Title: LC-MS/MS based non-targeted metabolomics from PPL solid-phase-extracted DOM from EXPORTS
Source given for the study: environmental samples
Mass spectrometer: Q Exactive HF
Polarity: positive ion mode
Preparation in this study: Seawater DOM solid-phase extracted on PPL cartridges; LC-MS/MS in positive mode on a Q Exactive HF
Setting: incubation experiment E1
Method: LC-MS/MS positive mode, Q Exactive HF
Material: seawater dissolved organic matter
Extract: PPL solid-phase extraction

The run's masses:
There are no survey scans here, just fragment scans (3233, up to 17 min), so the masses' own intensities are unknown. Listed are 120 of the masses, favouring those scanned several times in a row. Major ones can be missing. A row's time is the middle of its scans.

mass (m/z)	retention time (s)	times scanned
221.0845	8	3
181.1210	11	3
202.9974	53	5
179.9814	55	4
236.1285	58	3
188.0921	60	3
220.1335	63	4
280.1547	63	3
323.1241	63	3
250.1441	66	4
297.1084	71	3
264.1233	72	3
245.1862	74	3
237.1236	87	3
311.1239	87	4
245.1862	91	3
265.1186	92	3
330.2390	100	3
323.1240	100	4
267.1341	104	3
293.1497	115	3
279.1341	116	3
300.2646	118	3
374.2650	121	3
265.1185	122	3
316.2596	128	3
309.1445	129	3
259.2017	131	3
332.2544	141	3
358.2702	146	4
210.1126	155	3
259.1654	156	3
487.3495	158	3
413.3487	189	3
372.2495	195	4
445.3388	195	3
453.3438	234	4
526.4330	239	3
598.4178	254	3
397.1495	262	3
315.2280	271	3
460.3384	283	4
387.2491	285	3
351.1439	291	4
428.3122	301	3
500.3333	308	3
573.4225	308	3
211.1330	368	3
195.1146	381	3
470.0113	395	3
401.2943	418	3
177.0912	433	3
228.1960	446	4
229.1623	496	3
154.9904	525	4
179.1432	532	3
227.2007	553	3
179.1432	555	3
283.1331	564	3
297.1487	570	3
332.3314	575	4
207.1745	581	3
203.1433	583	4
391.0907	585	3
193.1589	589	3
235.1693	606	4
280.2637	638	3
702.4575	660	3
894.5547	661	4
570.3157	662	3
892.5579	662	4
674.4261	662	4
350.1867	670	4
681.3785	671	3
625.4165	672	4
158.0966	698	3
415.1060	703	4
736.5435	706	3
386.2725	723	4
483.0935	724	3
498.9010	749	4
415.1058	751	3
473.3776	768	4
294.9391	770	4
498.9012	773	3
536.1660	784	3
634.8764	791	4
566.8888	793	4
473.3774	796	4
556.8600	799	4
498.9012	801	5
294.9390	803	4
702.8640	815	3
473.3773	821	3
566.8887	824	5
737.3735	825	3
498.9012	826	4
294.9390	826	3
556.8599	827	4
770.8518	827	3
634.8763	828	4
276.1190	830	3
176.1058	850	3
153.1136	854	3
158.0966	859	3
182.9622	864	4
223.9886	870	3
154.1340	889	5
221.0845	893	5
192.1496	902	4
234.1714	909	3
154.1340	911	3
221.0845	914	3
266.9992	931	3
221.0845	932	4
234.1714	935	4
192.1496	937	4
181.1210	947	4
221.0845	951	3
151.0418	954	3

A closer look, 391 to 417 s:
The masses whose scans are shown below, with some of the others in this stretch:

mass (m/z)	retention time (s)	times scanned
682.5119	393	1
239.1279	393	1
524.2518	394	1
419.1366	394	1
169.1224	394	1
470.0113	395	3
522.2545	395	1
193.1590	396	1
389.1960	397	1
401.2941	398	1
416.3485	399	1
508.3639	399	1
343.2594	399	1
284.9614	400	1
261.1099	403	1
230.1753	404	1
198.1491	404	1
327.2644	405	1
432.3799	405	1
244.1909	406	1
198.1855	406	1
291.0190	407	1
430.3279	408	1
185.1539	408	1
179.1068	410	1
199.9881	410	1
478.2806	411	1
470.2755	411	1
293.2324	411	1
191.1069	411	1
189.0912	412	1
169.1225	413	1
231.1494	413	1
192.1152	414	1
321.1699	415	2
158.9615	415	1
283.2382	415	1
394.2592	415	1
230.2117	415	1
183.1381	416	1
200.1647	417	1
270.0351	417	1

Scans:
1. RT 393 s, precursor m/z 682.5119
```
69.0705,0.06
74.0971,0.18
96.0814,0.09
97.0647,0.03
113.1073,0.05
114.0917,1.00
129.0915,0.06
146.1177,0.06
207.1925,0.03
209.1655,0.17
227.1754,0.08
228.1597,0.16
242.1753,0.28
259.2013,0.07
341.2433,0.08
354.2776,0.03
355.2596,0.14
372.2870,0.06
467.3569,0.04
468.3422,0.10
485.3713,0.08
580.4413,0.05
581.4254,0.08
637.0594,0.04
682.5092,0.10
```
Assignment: C36H68N5O7+; most likely C36H67N5O7 as [M+H]+. No structure assigned.
Assigned peaks: 682.5092: C36H68N5O7+ (precursor) | 485.3713: C25H49N4O5+ | 468.3422: C20H46N5O7+ | 372.2870: C19H38N3O4+ | 355.2596: C19H35N2O4+ | 242.1753: C13H24NO3+ | 228.1597: C12H22NO3+ | 227.1754: C12H23N2O2+ | 209.1655: C12H21N2O+ | 146.1177: C7H16NO2+ | 129.0915: C7H13O2+ | 114.0917: C6H12NO+ | 113.1073: C6H13N2+ | 96.0814: C6H10N+ | 74.0971: C4H12N+ | 69.0705: C5H9+

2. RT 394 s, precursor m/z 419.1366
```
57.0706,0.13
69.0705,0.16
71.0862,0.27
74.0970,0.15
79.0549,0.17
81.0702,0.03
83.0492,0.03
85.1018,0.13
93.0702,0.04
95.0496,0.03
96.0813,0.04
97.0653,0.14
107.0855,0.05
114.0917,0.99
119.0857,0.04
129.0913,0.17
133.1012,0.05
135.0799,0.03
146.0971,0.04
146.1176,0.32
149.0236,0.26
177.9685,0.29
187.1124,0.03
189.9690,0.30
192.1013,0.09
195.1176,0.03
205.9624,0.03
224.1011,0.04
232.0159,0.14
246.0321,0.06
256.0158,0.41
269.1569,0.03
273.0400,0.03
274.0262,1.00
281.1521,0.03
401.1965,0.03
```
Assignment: By mass alone: 146.1176 C7H16NO2+, 129.0913 C7H13O2+, 114.0917 C6H12NO+, 107.0855 C8H11+, 97.0653 C6H9O+, 85.1018 C6H13+, 79.0549 C6H7+, 74.0970 C4H12N+, 71.0862 C5H11+, 69.0705 C5H9+, 57.0706 C4H9+.

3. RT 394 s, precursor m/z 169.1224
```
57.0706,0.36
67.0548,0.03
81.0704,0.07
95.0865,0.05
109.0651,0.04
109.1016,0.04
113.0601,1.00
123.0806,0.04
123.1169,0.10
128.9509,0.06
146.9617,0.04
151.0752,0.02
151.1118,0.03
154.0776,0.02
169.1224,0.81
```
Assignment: Ion formula C10H17O2+; adduct and structure open.
Assigned peaks: 169.1224: C10H17O2+ (precursor) | 123.1169: C9H15+ loss of CH2O2 | 123.0806: C8H11O+ loss of C2H6O | 113.0601: C6H9O2+ loss of C4H8 | 109.0651: C7H9O+ loss of C3H8O | 95.0865: C7H11+ loss of C3H6O2 | 81.0704: C6H9+ loss of C4H8O2 | 57.0706: C4H9+

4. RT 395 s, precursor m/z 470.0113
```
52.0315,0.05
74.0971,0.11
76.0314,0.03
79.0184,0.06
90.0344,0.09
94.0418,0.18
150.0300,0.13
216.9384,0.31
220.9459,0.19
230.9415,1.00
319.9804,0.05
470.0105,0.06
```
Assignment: [M]+ of Iodonitrotetrazolium (C19H13IN5O2); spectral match. O=[N+]([O-])c1ccc(-[n+]2nc(-c3ccccc3)nn2-c2ccc(I)cc2)cc1 Regioisomers cannot be ruled out by MS2.

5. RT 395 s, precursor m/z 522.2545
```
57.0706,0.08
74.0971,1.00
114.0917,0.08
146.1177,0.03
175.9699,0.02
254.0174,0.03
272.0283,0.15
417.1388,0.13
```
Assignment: By mass alone: 114.0917 C6H12NO+, 74.0971 C4H12N+.

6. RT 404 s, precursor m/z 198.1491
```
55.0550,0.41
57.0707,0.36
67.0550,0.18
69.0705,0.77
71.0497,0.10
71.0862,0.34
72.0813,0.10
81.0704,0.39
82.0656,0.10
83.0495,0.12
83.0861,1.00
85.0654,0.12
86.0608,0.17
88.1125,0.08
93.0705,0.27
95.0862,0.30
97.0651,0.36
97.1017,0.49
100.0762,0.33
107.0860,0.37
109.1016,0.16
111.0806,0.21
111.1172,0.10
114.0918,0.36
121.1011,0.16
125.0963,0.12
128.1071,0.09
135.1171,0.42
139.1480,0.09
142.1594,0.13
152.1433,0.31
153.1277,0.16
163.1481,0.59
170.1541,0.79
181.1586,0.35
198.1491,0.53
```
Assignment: Tentative composition C11H20NO2+.
Assigned peaks: 198.1491: C11H20NO2+ (precursor) | 170.1541: C10H20NO+ loss of CO | 153.1277: C10H17O+ loss of CH3NO | 152.1433: C10H18N+ loss of CH2O2 | 142.1594: C9H20N+ loss of C2O2 | 139.1480: C10H19+ loss of CHNO2 | 135.1171: C10H15+ loss of CH5NO2 | 128.1071: C7H14NO+ loss of C4H6O | 125.0963: C8H13O+ loss of C3H7NO | 121.1011: C9H13+ loss of C2H7NO2 | 114.0918: C6H12NO+ loss of C5H8O | 111.1172: C8H15+ loss of C3H5NO2 | 111.0806: C7H11O+ loss of C4H9NO | 109.1016: C8H13+ loss of C3H7NO2 | 107.0860: C8H11+ loss of C3H9NO2 | 100.0762: C5H10NO+ loss of C6H10O | 97.1017: C7H13+ | 97.0651: C6H9O+ | 95.0862: C7H11+ | 93.0705: C7H9+ | 88.1125: C5H14N+ | 86.0608: C4H8NO+ | 85.0654: C5H9O+ | 83.0861: C6H11+ | 83.0495: C5H7O+ | 82.0656: C5H8N+ | 81.0704: C6H9+ | 72.0813: C4H10N+ | 71.0862: C5H11+ | 71.0497: C4H7O+ | 69.0705: C5H9+ | 67.0550: C5H7+ | 57.0707: C4H9+ | 55.0550: C4H7+

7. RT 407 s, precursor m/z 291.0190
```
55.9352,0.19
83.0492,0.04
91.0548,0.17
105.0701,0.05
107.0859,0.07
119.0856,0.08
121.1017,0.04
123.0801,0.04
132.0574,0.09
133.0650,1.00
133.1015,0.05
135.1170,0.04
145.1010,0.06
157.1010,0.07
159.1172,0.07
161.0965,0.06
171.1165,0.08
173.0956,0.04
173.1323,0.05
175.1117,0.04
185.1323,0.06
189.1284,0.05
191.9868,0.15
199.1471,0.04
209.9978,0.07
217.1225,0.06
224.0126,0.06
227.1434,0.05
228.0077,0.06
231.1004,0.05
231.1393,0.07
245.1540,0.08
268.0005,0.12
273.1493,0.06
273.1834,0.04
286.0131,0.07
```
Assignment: By mass alone: 107.0859 C8H11+, 91.0548 C7H7+.

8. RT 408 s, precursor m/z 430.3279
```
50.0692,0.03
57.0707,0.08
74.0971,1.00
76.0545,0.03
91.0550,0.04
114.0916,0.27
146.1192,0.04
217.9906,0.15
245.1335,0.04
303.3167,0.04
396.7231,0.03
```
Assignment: Ranked ion formulas (unconfirmed): C22H44N3O5+, score 0.43. By mass alone: 114.0916 C6H12NO+, 74.0971 C4H12N+.

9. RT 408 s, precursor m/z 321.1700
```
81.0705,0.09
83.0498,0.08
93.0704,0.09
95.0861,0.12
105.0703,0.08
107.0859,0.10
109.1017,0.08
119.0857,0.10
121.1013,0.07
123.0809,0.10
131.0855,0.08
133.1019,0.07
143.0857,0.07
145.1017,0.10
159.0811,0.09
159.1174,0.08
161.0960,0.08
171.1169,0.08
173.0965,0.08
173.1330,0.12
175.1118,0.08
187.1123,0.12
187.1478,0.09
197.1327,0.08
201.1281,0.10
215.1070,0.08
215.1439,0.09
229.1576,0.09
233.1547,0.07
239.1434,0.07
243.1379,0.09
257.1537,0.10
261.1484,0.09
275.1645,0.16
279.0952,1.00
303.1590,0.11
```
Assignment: C18H25O5+; most likely C18H24O5 as [M+H]+. No structure assigned.

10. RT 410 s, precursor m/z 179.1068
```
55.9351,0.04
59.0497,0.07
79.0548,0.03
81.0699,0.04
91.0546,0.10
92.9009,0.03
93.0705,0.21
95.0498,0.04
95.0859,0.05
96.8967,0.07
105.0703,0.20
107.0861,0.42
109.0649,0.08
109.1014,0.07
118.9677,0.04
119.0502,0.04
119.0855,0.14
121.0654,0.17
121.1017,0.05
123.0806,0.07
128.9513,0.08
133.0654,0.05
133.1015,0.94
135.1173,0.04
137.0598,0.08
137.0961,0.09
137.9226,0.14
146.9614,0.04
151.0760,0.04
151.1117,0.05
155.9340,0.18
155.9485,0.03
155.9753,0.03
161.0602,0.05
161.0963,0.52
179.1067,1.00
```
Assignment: C11H15O2+; most likely C11H14O2 as [M+H]+. No structure assigned.
Assigned peaks: 179.1067: C11H15O2+ (precursor) | 161.0963: C11H13O+ loss of H2O | 151.1117: C10H15O+ loss of CO | 151.0760: C9H11O2+ loss of C2H4 | 137.0961: C9H13O+ loss of C2H2O | 137.0598: C8H9O2+ loss of C3H6 | 135.1173: C10H15+ loss of CO2 | 133.1015: C10H13+ loss of CH2O2 | 133.0654: C9H9O+ loss of C2H6O | 123.0806: C8H11O+ loss of C3H4O | 121.1017: C9H13+ loss of C2H2O2 | 121.0654: C8H9O+ loss of C3H6O | 119.0855: C9H11+ loss of C2H4O2 | 109.1014: C8H13+ loss of C3H2O2 | 109.0649: C7H9O+ loss of C4H6O | 107.0861: C8H11+ loss of C3H4O2 | 105.0703: C8H9+ loss of C3H6O2 | 95.0859: C7H11+ loss of C4H4O2 | 93.0705: C7H9+ loss of C4H6O2 | 91.0546: C7H7+ loss of C4H8O2 | 81.0699: C6H9+ loss of C5H6O2 | 59.0497: C3H7O+

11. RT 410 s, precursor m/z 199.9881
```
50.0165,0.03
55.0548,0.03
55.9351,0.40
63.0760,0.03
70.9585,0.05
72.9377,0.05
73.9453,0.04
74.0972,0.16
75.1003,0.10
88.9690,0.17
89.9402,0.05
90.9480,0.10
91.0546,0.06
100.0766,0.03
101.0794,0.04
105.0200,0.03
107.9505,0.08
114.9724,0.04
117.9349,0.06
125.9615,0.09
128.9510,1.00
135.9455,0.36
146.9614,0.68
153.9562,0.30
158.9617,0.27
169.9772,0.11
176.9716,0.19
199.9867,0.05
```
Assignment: Reads as inorganic or metal-containing ion.

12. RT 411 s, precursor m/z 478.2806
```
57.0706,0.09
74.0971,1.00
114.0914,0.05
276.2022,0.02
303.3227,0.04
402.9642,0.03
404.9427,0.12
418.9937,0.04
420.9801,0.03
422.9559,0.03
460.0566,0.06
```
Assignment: Tentative composition C26H40NO7+. This scan alone may not settle the call.
Assigned peaks: 114.0914: C6H12NO+ | 74.0971: C4H12N+ | 57.0706: C4H9+

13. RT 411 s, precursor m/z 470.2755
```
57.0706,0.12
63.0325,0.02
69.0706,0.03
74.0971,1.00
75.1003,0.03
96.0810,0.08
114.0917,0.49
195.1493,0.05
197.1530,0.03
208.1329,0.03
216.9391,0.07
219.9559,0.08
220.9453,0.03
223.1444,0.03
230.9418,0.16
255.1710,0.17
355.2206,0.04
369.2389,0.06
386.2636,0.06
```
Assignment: By mass alone: 114.0917 C6H12NO+, 96.0810 C6H10N+, 74.0971 C4H12N+.

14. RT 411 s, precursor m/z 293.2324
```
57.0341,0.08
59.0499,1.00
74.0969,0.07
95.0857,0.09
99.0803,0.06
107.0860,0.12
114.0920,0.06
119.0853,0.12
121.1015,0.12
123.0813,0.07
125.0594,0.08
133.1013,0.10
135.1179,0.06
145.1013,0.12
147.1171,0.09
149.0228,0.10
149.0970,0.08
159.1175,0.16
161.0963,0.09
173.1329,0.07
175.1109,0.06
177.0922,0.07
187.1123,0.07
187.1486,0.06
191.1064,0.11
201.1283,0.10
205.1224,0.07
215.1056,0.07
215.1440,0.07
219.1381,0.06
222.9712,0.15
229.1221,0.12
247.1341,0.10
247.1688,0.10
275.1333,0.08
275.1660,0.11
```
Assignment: Tentative composition C15H33O5+.
Assigned peaks: 159.1175: C12H15+ | 149.0970: C10H13O+ | 147.1171: C11H15+ | 145.1013: C11H13+ | 135.1179: C10H15+ | 133.1013: C10H13+ | 125.0594: C7H9O2+ | 123.0813: C8H11O+ | 121.1015: C9H13+ | 119.0853: C9H11+ | 107.0860: C8H11+ | 99.0803: C6H11O+ | 95.0857: C7H11+ | 59.0499: C3H7O+ | 57.0341: C3H5O+

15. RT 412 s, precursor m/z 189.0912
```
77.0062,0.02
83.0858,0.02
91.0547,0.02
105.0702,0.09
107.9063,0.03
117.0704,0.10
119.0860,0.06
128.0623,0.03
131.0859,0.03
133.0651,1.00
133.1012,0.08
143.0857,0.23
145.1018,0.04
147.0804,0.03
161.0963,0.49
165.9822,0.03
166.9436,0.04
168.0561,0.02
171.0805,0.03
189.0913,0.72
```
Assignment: Tentative composition C12H13O2+. This spectrum alone may not be enough to confirm it.
Assigned peaks: 189.0913: C12H13O2+ (precursor) | 161.0963: C11H13O+ loss of CO | 145.1018: C11H13+ loss of CO2 | 143.0857: C11H11+ loss of CH2O2 | 133.1012: C10H13+ loss of C2O2 | 133.0651: C9H9O+ loss of C3H4O | 119.0860: C9H11+ loss of C3H2O2 | 117.0704: C9H9+ loss of C3H4O2 | 105.0702: C8H9+ loss of C4H4O2

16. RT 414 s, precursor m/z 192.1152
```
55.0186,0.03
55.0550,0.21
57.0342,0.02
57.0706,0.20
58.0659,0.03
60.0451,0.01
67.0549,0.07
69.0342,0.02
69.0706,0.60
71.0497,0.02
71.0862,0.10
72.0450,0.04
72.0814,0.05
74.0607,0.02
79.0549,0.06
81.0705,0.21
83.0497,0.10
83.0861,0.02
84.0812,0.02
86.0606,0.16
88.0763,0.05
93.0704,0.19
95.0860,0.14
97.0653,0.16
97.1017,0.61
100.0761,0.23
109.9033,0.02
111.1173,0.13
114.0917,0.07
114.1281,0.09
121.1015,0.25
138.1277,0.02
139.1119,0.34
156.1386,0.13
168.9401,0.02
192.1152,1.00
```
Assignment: Tentative composition C9H19ClNO+. This spectrum alone may not be enough to confirm it.
Chance of each structure for C9H18ClNO [M+H]+: N-(4-chlorobutyl)pentanamide, CCCCC(=O)NCCCCCl, p=0.31 | N-(4-chlorobutyl)-3-methylbutanamide, CC(C)CC(=O)NCCCCCl, p=0.13 | other, p=0.56
Assigned peaks: 192.1152: C9H19ClNO+ (precursor) | 156.1386: C9H18NO+ loss of HCl | 138.1277: C9H16N+ | 114.1281: C7H16N+ loss of C2H3ClO | 114.0917: C6H12NO+ loss of C3H7Cl | 111.1173: C8H15+ loss of CH4ClNO | 100.0761: C5H10NO+ loss of C4H9Cl | 97.1017: C7H13+ loss of C2H6ClNO | 97.0653: C6H9O+ | 95.0860: C7H11+ | 93.0704: C7H9+ | 88.0763: C4H10NO+ | 86.0606: C4H8NO+ | 83.0497: C5H7O+ | 81.0705: C6H9+ | 79.0549: C6H7+ | 72.0814: C4H10N+ | 72.0450: C3H6NO+ | 71.0862: C5H11+ | 69.0706: C5H9+ | 67.0549: C5H7+ | 58.0659: C3H8N+ | 57.0706: C4H9+ | 55.0550: C4H7+ | 55.0186: C3H3O+

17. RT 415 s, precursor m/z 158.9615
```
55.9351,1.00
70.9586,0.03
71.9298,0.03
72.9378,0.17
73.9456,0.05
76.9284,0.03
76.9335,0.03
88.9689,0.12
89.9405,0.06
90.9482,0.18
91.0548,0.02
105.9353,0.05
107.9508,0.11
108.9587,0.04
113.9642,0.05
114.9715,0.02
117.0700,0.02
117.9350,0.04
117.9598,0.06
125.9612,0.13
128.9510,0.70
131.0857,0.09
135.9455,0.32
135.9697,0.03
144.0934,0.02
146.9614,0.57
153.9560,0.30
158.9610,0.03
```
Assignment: Reads as salt cluster ion.

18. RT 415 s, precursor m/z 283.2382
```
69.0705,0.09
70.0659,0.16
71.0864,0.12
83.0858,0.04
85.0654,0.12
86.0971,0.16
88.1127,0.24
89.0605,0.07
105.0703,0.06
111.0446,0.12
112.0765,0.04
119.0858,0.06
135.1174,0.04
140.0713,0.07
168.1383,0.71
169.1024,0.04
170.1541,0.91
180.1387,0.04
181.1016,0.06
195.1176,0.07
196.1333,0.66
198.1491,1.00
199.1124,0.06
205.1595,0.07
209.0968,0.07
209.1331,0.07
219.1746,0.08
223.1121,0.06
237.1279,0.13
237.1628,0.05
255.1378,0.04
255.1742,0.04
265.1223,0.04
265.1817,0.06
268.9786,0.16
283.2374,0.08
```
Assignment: C16H31N2O2+; most likely C16H30N2O2 as [M+H]+. No structure assigned.
Assigned peaks: 283.2374: C16H31N2O2+ (precursor) | 219.1746: C15H23O+ | 205.1595: C14H21O+ | 198.1491: C11H20NO2+ loss of C5H11N | 196.1333: C11H18NO2+ loss of C5H13N | 180.1387: C11H18NO+ | 170.1541: C10H20NO+ | 168.1383: C10H18NO+ | 140.0713: C7H10NO2+ | 135.1174: C10H15+ | 119.0858: C9H11+ | 111.0446: C6H7O2+ | 105.0703: C8H9+ | 88.1127: C5H14N+ | 86.0971: C5H12N+ | 85.0654: C5H9O+ | 83.0858: C6H11+ | 71.0864: C5H11+ | 70.0659: C4H8N+ | 69.0705: C5H9+

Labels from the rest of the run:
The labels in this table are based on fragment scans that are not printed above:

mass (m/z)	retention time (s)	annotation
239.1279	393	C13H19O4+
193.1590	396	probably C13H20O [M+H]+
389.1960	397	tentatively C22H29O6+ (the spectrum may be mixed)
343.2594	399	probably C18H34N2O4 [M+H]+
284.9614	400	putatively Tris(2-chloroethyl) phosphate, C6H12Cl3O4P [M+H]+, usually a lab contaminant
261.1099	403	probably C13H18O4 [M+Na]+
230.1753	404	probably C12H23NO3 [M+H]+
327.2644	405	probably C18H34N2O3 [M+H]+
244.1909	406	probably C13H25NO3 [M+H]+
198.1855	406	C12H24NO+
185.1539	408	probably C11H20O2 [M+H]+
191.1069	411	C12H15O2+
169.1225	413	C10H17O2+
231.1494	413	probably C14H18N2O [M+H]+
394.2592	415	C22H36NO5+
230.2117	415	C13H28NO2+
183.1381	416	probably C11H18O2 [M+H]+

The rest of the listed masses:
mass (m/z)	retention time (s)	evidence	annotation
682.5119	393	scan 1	probably C36H67N5O7 [M+H]+
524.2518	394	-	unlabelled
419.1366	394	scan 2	unlabelled
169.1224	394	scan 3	C10H17O2+
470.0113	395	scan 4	putatively Iodonitrotetrazolium, C19H13IN5O2 [M]+
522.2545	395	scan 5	unlabelled
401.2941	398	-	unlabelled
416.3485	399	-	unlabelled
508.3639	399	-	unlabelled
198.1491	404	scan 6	tentatively C11H20NO2+
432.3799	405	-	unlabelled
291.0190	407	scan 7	unlabelled
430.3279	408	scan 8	unlabelled
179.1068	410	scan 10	probably C11H14O2 [M+H]+
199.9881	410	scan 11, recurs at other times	probably an inorganic or metal-containing ion (perhaps background, or a peak's tail)
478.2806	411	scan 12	tentatively C26H40NO7+
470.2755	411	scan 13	unlabelled
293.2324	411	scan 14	tentatively C15H33O5+
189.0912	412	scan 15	tentatively C12H13O2+
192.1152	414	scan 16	tentatively C9H19ClNO+
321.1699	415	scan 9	probably C18H24O5 [M+H]+
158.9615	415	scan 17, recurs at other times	probably a salt cluster ion (perhaps background, or a peak's tail)
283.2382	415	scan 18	probably C16H30N2O2 [M+H]+
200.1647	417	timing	probably [M+NH4]+ of the molecule that gives 183.1381 (C11H18O2)
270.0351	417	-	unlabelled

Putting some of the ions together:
- At 416 s, 2 masses probably come from one molecule, C11H18O2: 183.1381 [M+H]+ and 200.1647 [M+NH4]+.